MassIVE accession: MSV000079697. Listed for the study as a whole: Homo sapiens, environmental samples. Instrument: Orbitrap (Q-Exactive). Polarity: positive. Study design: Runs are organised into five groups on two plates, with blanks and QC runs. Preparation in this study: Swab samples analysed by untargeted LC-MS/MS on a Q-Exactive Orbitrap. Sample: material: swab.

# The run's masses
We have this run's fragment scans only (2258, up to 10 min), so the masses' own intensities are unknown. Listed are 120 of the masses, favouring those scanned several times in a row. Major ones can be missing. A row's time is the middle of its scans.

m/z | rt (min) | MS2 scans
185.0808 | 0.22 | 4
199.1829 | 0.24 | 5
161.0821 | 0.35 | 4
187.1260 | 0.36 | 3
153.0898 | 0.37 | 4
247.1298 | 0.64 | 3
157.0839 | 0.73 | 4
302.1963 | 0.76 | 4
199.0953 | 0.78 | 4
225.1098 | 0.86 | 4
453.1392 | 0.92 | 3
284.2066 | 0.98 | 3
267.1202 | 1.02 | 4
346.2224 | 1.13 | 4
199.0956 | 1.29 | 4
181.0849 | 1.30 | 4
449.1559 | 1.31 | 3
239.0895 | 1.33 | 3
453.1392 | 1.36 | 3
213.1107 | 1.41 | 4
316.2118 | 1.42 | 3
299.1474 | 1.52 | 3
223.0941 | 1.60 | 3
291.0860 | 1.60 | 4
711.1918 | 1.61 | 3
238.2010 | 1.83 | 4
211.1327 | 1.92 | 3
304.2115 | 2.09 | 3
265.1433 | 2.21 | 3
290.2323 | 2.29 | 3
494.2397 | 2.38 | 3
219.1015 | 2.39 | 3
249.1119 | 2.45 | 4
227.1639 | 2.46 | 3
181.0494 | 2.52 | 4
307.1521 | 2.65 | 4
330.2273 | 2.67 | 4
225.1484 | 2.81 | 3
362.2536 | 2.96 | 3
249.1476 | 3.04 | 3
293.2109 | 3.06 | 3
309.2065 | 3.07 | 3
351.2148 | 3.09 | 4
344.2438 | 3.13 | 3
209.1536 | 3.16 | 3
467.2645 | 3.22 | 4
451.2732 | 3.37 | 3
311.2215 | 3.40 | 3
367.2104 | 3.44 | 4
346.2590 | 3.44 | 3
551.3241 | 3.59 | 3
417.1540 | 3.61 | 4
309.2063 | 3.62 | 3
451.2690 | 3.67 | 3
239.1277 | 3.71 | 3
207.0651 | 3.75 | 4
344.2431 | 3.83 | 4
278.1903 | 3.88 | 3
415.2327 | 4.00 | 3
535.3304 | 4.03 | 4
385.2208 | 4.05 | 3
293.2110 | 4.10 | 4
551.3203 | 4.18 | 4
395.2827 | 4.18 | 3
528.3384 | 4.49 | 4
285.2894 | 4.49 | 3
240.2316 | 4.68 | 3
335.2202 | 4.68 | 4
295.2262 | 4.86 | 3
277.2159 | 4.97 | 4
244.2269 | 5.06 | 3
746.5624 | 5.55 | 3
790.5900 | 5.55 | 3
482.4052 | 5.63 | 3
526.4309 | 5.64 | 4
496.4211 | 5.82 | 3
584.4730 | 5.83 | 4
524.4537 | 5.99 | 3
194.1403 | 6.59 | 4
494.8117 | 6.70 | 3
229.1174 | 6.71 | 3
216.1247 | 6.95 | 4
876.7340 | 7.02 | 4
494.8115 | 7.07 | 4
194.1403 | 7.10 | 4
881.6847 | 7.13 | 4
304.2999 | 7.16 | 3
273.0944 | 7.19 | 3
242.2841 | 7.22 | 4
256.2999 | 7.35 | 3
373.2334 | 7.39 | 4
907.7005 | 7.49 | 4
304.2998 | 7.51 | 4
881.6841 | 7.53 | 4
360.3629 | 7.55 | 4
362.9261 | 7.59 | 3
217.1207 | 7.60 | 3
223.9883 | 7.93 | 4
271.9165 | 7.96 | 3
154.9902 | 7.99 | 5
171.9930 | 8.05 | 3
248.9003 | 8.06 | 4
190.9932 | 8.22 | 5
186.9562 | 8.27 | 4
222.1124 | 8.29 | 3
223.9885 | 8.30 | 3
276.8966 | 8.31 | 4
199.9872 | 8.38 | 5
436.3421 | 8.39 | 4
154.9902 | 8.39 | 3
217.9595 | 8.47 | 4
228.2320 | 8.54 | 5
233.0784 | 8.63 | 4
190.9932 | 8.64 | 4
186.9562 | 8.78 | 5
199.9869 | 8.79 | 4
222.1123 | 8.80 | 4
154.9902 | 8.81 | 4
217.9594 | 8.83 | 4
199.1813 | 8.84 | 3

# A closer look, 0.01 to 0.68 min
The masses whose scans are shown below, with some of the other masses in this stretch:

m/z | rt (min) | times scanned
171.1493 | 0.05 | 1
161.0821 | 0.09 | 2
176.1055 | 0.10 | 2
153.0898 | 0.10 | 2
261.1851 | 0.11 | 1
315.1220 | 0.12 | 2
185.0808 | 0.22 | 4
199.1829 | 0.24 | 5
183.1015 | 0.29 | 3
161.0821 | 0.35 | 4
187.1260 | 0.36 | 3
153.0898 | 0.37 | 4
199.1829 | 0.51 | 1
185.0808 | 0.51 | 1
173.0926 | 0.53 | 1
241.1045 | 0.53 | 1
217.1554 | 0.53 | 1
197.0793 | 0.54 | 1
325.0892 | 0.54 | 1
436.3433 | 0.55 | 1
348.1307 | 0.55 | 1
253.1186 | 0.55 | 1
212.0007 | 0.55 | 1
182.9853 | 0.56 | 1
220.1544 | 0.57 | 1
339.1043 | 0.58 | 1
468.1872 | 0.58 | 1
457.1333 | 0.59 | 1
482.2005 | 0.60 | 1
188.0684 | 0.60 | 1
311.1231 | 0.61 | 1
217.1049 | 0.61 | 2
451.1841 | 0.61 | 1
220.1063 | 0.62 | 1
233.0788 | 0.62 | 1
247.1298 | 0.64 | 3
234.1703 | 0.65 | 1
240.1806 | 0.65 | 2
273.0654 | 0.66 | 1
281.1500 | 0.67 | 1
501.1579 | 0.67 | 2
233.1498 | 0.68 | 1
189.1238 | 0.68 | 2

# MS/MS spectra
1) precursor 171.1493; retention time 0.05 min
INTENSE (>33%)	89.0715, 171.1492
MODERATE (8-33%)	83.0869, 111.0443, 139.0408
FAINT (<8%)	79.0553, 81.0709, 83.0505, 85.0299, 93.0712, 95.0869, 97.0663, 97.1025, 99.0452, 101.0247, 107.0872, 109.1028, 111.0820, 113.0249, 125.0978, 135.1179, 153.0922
Ion C9H19N2O+, likely [M+H]+ of C9H18N2O; structure open. Confidence 0.90.
Peak assignments:
  171.1492 precursor
  89.0715 C3H9N2O+ (loss of C6H10)
Possible structures for C9H18N2O [M+H]+ (probability):
  25% 3-Cyclohexyl-1,1-dimethylurea, CN(C)C(=O)NC1CCCCC1
  5% 1-Cyclohexyl-3-ethylurea, CCNC(=O)NC1CCCCC1
  70% none of these

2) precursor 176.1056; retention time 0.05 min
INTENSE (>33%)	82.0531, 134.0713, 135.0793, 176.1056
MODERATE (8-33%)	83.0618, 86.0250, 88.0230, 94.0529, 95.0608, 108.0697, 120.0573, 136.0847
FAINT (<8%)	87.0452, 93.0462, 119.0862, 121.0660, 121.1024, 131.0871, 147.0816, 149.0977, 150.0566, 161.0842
Fragments with one fitting formula: 134.0713 C7H8N3+.

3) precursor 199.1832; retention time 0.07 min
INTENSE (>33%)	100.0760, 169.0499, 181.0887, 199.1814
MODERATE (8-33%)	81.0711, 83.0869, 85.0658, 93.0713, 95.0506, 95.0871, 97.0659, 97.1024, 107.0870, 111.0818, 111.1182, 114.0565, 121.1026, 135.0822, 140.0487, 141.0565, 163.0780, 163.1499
Unknown.

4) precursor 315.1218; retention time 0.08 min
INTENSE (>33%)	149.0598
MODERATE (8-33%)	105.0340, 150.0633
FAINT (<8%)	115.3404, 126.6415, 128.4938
Likely Diethylene glycol dibenzoate, O=C(OCCOCCOC(=O)c1ccccc1)c1ccccc1 or a close isomer (C18H18O5, [M+H]+). Confidence 0.89.
Peak assignments:
  149.0598 C9H9O2+
  105.0340 C7H5O+
Possible structures for C18H18O5 [M+H]+ (probability):
  42% Diethylene glycol dibenzoate, O=C(OCCOCCOC(=O)c1ccccc1)c1ccccc1
  58% none of these

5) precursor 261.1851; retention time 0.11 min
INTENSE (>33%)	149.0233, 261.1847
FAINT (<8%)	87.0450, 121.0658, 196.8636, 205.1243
Best ion formula, uncertain: C17H25O2+. This scan alone may not settle the call.

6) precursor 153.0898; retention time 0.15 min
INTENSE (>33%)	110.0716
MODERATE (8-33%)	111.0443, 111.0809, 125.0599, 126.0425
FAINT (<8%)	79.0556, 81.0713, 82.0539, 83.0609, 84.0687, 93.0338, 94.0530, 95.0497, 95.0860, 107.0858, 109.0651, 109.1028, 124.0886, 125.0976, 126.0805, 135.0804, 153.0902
Ion C9H13O2+, likely [M+H]+ of C9H12O2; structure open.

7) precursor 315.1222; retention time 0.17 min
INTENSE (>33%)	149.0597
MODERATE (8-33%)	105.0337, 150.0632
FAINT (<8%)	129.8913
Likely Diethylene glycol dibenzoate, O=C(OCCOCCOC(=O)c1ccccc1)c1ccccc1 or a close isomer (C18H18O5, [M+H]+). Confidence 0.89.
Peak assignments:
  149.0597 C9H9O2+
  105.0337 C7H5O+
Possible structures for C18H18O5 [M+H]+ (probability):
  42% Diethylene glycol dibenzoate, O=C(OCCOCCOC(=O)c1ccccc1)c1ccccc1
  58% none of these

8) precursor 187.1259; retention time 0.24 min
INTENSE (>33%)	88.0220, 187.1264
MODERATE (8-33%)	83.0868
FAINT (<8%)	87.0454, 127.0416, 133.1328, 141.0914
[M+H]+ of C9H18N2S, probably 3-cyclohexyl-1,1-dimethylthiourea, CN(C)C(=S)NC1CCCCC1. This scan alone may not settle the call. Confidence 0.73.
Peak assignments:
  187.1264 precursor
  88.0220 C3H6NS+ (loss of C6H13N)
Possible structures for C9H18N2S [M+H]+ (probability):
  73% 3-cyclohexyl-1,1-dimethylthiourea, CN(C)C(=S)NC1CCCCC1
  27% none of these

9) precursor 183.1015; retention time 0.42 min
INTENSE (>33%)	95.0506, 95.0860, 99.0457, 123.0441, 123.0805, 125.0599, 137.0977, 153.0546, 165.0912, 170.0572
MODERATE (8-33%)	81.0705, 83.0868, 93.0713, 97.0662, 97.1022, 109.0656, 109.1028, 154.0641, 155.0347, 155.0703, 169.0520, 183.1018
Ion C10H15O3+, likely [M+H]+ of C10H14O3; structure open. Confidence 0.85.
Peak assignments:
  183.1018 precursor
  165.0912 C10H13O2+ (loss of H2O)
  155.0703 C8H11O3+ (loss of C2H4)
  153.0546 C8H9O3+ (loss of C2H6)
  125.0599 C7H9O2+ (loss of C3H6O)
  123.0441 C7H7O2+ (loss of C3H8O)
  109.0656 C7H9O+ (loss of C3H6O2)
  97.1022 C7H13+ (loss of C3H2O3)
  95.0860 C7H11+ (loss of C3H4O3)
  81.0705 C6H9+

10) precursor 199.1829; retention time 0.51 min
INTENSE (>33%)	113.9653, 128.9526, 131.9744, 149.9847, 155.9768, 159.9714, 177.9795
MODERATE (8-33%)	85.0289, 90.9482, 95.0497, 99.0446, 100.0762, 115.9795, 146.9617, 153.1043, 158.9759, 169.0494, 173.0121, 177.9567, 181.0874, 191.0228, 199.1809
Fragments with one fitting formula: 100.0762 C5H10NO+.

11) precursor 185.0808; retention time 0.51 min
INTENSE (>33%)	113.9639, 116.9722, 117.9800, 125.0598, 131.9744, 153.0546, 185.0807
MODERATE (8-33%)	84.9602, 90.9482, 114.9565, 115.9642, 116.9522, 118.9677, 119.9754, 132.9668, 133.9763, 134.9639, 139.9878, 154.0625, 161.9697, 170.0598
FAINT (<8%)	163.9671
Ion C9H13O4+, likely [M+H]+ of C9H12O4; structure open. Much of the strong signal is not assigned to this ion.

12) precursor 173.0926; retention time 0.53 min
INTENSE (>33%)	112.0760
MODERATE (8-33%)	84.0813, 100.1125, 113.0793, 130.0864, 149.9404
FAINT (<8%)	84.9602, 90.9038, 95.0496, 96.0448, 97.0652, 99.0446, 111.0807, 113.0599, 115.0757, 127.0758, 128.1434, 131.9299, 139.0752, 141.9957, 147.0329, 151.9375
Ion C7H13N2O3+, likely [M+H]+ of C7H12N2O3; structure open. Confidence 0.86.
Peak assignments:
  130.0864 C6H12NO2+ (loss of HNCO)
  113.0599 C6H9O2+ (loss of CH4N2O)
  112.0760 C6H10NO+ (loss of CH3NO2)
  99.0446 C5H7O2+ (loss of C2H6N2O)
  97.0652 C6H9O+ (loss of CH4N2O2)
  95.0496 C6H7O+ (loss of CH6N2O2)
  84.0813 C5H10N+ (loss of C2H3NO3)

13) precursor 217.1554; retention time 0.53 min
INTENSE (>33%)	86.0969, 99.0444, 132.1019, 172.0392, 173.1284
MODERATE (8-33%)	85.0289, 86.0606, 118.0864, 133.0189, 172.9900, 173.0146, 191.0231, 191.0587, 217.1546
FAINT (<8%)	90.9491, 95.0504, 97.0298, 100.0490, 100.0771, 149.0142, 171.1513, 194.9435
Best ion formula, uncertain: C10H21N2O3+. This scan alone may not settle the call. Confidence 0.82.
Peak assignments:
  217.1546 precursor
  173.1284 C8H17N2O2+ (loss of C2H4O)
  132.1019 C6H14NO2+ (loss of C4H7NO)
  118.0864 C5H12NO2+ (loss of C5H9NO)
  99.0444 C5H7O2+
  86.0969 C5H12N+
  86.0606 C4H8NO+
  85.0289 C4H5O2+

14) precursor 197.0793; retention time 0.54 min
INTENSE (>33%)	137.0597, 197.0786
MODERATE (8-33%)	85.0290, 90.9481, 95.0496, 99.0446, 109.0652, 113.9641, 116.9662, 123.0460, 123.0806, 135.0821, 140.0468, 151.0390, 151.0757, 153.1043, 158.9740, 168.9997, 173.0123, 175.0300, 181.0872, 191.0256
Fragments with one fitting formula: 151.0757 C9H11O2+, 109.0652 C7H9O+, 99.0446 C5H7O2+, 95.0496 C6H7O+, 85.0290 C4H5O2+.

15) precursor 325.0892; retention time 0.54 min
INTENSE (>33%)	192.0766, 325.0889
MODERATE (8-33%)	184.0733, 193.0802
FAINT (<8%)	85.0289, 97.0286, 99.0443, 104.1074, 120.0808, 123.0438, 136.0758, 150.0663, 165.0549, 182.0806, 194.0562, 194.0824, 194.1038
Best ion formula, uncertain: C13H18NaO8+. Confidence 0.85.

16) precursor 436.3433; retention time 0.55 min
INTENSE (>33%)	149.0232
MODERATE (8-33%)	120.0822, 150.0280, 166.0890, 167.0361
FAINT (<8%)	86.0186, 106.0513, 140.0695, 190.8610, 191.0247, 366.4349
Best ion formula, uncertain: C26H46NO4+. This scan alone may not settle the call. Confidence 0.77.
Peak assignments:
  149.0232 C8H5O3+
Possible structures for C26H42O4 [M+NH4]+ (probability):
  13% Dinonyl phthalate, CCCCCCCCCOC(=O)c1ccccc1C(=O)OCCCCCCCCC
  4% 2-octadecoxycarbonylbenzoic acid, CCCCCCCCCCCCCCCCCCOC(=O)c1ccccc1C(=O)O
  3% bis(2-ethylheptyl) benzene-1,2-dicarboxylate, CCCCCC(CC)COC(=O)c1ccccc1C(=O)OCC(CC)CCCCC
  3% Octyl decyl phthalate, CCCCCCCCCCOC(=O)c1ccccc1C(=O)OCCCCCCCC
  77% none of these

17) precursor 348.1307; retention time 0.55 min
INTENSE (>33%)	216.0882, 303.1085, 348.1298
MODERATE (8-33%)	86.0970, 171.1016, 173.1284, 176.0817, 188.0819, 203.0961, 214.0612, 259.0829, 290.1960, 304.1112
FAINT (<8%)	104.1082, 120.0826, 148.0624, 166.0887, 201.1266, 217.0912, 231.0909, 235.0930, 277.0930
[M+H]+ of C15H17N5O5; best candidate, uncertain: Kinetin Riboside, OCC1OC(n2cnc3c(NCc4ccco4)ncnc32)C(O)C1O. Confidence 0.52.
Peak assignments:
  348.1298 precursor
  303.1085 C14H15N4O4+ (loss of CH3NO)
  277.0930 C12H13N4O4+ (loss of C3H5NO)
  259.0829 C12H11N4O3+ (loss of C3H7NO2)
  216.0882 C10H10N5O+
  214.0612 C11H8N3O2+
  188.0819 C10H10N3O+
  176.0817 C9H10N3O+
  171.1016 C9H15O3+
  148.0624 C6H6N5+
  86.0970 C5H12N+
Possible structures for C15H17N5O5 [M+H]+ (probability):
  52% Kinetin Riboside, OCC1OC(n2cnc3c(NCc4ccco4)ncnc32)C(O)C1O
  48% none of these

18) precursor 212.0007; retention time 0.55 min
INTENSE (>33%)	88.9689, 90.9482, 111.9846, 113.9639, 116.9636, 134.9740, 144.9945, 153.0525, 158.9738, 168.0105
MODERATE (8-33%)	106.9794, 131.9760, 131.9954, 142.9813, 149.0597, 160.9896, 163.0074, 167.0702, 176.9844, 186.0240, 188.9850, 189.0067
Likely iron adduct ion: FeC7H10NO3+. Confidence 0.93.

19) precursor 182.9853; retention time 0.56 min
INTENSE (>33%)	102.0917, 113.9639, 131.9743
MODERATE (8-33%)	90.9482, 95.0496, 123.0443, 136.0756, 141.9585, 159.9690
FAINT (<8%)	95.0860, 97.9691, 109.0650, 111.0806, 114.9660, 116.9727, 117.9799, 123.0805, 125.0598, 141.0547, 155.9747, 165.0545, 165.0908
Likely iron adduct ion: FeC5H7N2O2+. Confidence 0.70.

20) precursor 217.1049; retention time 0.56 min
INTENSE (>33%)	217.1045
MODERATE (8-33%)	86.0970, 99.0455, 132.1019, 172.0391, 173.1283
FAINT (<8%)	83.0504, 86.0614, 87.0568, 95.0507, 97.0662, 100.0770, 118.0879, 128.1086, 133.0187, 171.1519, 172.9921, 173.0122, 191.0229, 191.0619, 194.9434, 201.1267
Fragments with one fitting formula: 86.0970 C5H12N+.

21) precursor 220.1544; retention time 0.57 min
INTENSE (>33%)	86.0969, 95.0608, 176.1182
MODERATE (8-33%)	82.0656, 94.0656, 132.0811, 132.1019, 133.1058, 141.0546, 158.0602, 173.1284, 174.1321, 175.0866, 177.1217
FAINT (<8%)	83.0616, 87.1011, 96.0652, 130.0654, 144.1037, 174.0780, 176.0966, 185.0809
Best ion formula, uncertain: C10H22NO4+. This scan alone may not settle the call. Much of the strong signal is not assigned to this ion.

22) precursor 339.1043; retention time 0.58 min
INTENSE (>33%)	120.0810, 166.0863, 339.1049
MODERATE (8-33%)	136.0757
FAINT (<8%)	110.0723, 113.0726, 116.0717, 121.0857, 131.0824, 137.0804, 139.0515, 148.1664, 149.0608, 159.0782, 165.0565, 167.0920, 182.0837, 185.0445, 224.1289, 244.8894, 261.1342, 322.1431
Fragments with one fitting formula: 136.0757 C8H10NO+, 120.0810 C8H10N+. Tentative formulas, best first: C12H23N2O5S2+, score 0.13.

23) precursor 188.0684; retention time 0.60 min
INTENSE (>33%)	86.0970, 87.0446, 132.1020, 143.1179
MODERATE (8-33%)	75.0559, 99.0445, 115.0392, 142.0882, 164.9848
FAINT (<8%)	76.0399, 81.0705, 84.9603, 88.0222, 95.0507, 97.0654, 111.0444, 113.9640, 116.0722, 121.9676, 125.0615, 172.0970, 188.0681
Best ion formula, uncertain: C9H11NNaO2+. Another ion of the same compound would help confirm this. Much of the strong signal is not assigned to this ion.

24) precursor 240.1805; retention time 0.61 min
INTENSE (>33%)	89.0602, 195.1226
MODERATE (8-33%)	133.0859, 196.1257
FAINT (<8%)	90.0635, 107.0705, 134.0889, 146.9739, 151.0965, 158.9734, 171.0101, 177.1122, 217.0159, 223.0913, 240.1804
[M+NH4]+ of C10H22O5, probably 3,6,9,12-Tetraoxatetradecan-1-ol, CCOCCOCCOCCOCCO. Confidence 0.73. Class: Organooxygen compounds.
Peak assignments:
  240.1804 precursor
  195.1226 C8H19O5+ (loss of C2H7N)
  177.1122 C8H17O4+
  151.0965 C6H15O4+ from *OCCOCCOCCO
  107.0705 C4H11O3+ from *OCCOCCO
  89.0602 C4H9O2+
Possible structures for C10H22O5 [M+NH4]+ (probability):
  73% 3,6,9,12-Tetraoxatetradecan-1-ol, CCOCCOCCOCCOCCO
  27% none of these

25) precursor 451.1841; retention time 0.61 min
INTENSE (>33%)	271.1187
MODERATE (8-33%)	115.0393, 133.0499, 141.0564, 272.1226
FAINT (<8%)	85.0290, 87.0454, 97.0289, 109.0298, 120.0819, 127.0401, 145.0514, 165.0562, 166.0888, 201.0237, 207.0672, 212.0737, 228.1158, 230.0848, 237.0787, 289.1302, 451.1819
Fragments with one fitting formula: 133.0499 C5H9O4+, 115.0393 C5H7O3+, 97.0289 C5H5O2+, 85.0290 C4H5O2+.

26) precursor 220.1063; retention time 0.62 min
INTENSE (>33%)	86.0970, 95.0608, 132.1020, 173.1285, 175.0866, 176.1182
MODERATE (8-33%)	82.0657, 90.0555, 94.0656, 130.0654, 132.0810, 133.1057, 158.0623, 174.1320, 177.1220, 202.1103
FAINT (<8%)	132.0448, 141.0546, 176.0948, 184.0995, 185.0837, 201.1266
Fragments with one fitting formula: 141.0546 C7H9O3+, 132.0810 C9H10N+, 95.0608 C5H7N2+, 94.0656 C6H8N+, 90.0555 C3H8NO2+, 86.0970 C5H12N+, 82.0657 C5H8N+.

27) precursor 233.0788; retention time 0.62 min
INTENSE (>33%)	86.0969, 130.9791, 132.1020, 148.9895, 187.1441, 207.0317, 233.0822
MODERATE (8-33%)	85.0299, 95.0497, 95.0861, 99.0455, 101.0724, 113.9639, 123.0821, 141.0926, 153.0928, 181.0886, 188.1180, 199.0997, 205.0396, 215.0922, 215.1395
Fragments with one fitting formula: 95.0861 C7H11+, 95.0497 C6H7O+, 86.0969 C5H12N+.

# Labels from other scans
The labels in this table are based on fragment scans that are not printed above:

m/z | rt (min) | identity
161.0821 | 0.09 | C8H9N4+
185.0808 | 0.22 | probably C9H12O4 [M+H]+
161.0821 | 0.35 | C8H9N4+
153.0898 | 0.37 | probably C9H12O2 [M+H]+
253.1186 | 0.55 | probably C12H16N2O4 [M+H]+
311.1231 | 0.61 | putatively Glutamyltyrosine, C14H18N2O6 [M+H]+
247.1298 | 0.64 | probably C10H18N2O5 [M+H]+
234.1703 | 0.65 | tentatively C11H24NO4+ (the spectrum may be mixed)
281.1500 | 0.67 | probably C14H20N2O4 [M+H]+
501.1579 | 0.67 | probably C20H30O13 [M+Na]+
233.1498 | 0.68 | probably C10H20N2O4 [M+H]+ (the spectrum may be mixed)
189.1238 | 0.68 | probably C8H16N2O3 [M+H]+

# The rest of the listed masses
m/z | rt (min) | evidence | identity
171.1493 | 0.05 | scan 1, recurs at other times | probably C9H18N2O [M+H]+ (perhaps background, or a peak's tail)
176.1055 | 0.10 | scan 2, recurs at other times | no label (perhaps background, or a peak's tail)
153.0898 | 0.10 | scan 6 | probably C9H12O2 [M+H]+
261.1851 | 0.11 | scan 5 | tentatively C17H25O2+
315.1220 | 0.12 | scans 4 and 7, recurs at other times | likely Diethylene glycol dibenzoate or an isomer, C18H18O5 [M+H]+, usually a lab contaminant (perhaps background, or a peak's tail)
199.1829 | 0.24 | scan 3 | no label
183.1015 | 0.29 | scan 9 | probably C10H14O3 [M+H]+
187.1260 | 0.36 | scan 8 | likely 3-cyclohexyl-1,1-dimethylthiourea, C9H18N2S [M+H]+
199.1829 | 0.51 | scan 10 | no label
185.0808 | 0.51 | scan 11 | probably C9H12O4 [M+H]+ (the spectrum may be mixed)
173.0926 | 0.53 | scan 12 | probably C7H12N2O3 [M+H]+
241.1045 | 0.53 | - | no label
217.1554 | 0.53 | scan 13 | tentatively C10H21N2O3+
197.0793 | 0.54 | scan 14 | no label
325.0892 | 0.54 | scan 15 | tentatively C13H18NaO8+
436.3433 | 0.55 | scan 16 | tentatively C26H46NO4+
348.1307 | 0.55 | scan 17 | tentatively Kinetin Riboside, C15H17N5O5 [M+H]+
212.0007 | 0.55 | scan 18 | probably an iron adduct ion
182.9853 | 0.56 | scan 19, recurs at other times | probably an iron adduct ion (perhaps background, or a peak's tail)
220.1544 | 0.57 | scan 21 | tentatively C10H22NO4+ (the spectrum may be mixed)
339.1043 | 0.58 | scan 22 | no label
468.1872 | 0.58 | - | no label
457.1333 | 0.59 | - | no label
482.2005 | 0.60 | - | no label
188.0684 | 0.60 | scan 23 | tentatively C9H11NNaO2+ (the spectrum may be mixed)
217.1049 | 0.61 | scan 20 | no label
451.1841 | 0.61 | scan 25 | no label
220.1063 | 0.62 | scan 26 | no label
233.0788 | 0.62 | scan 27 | no label
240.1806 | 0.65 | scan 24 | likely 3,6,9,12-Tetraoxatetradecan-1-ol, C10H22O5 [M+NH4]+, usually a lab contaminant
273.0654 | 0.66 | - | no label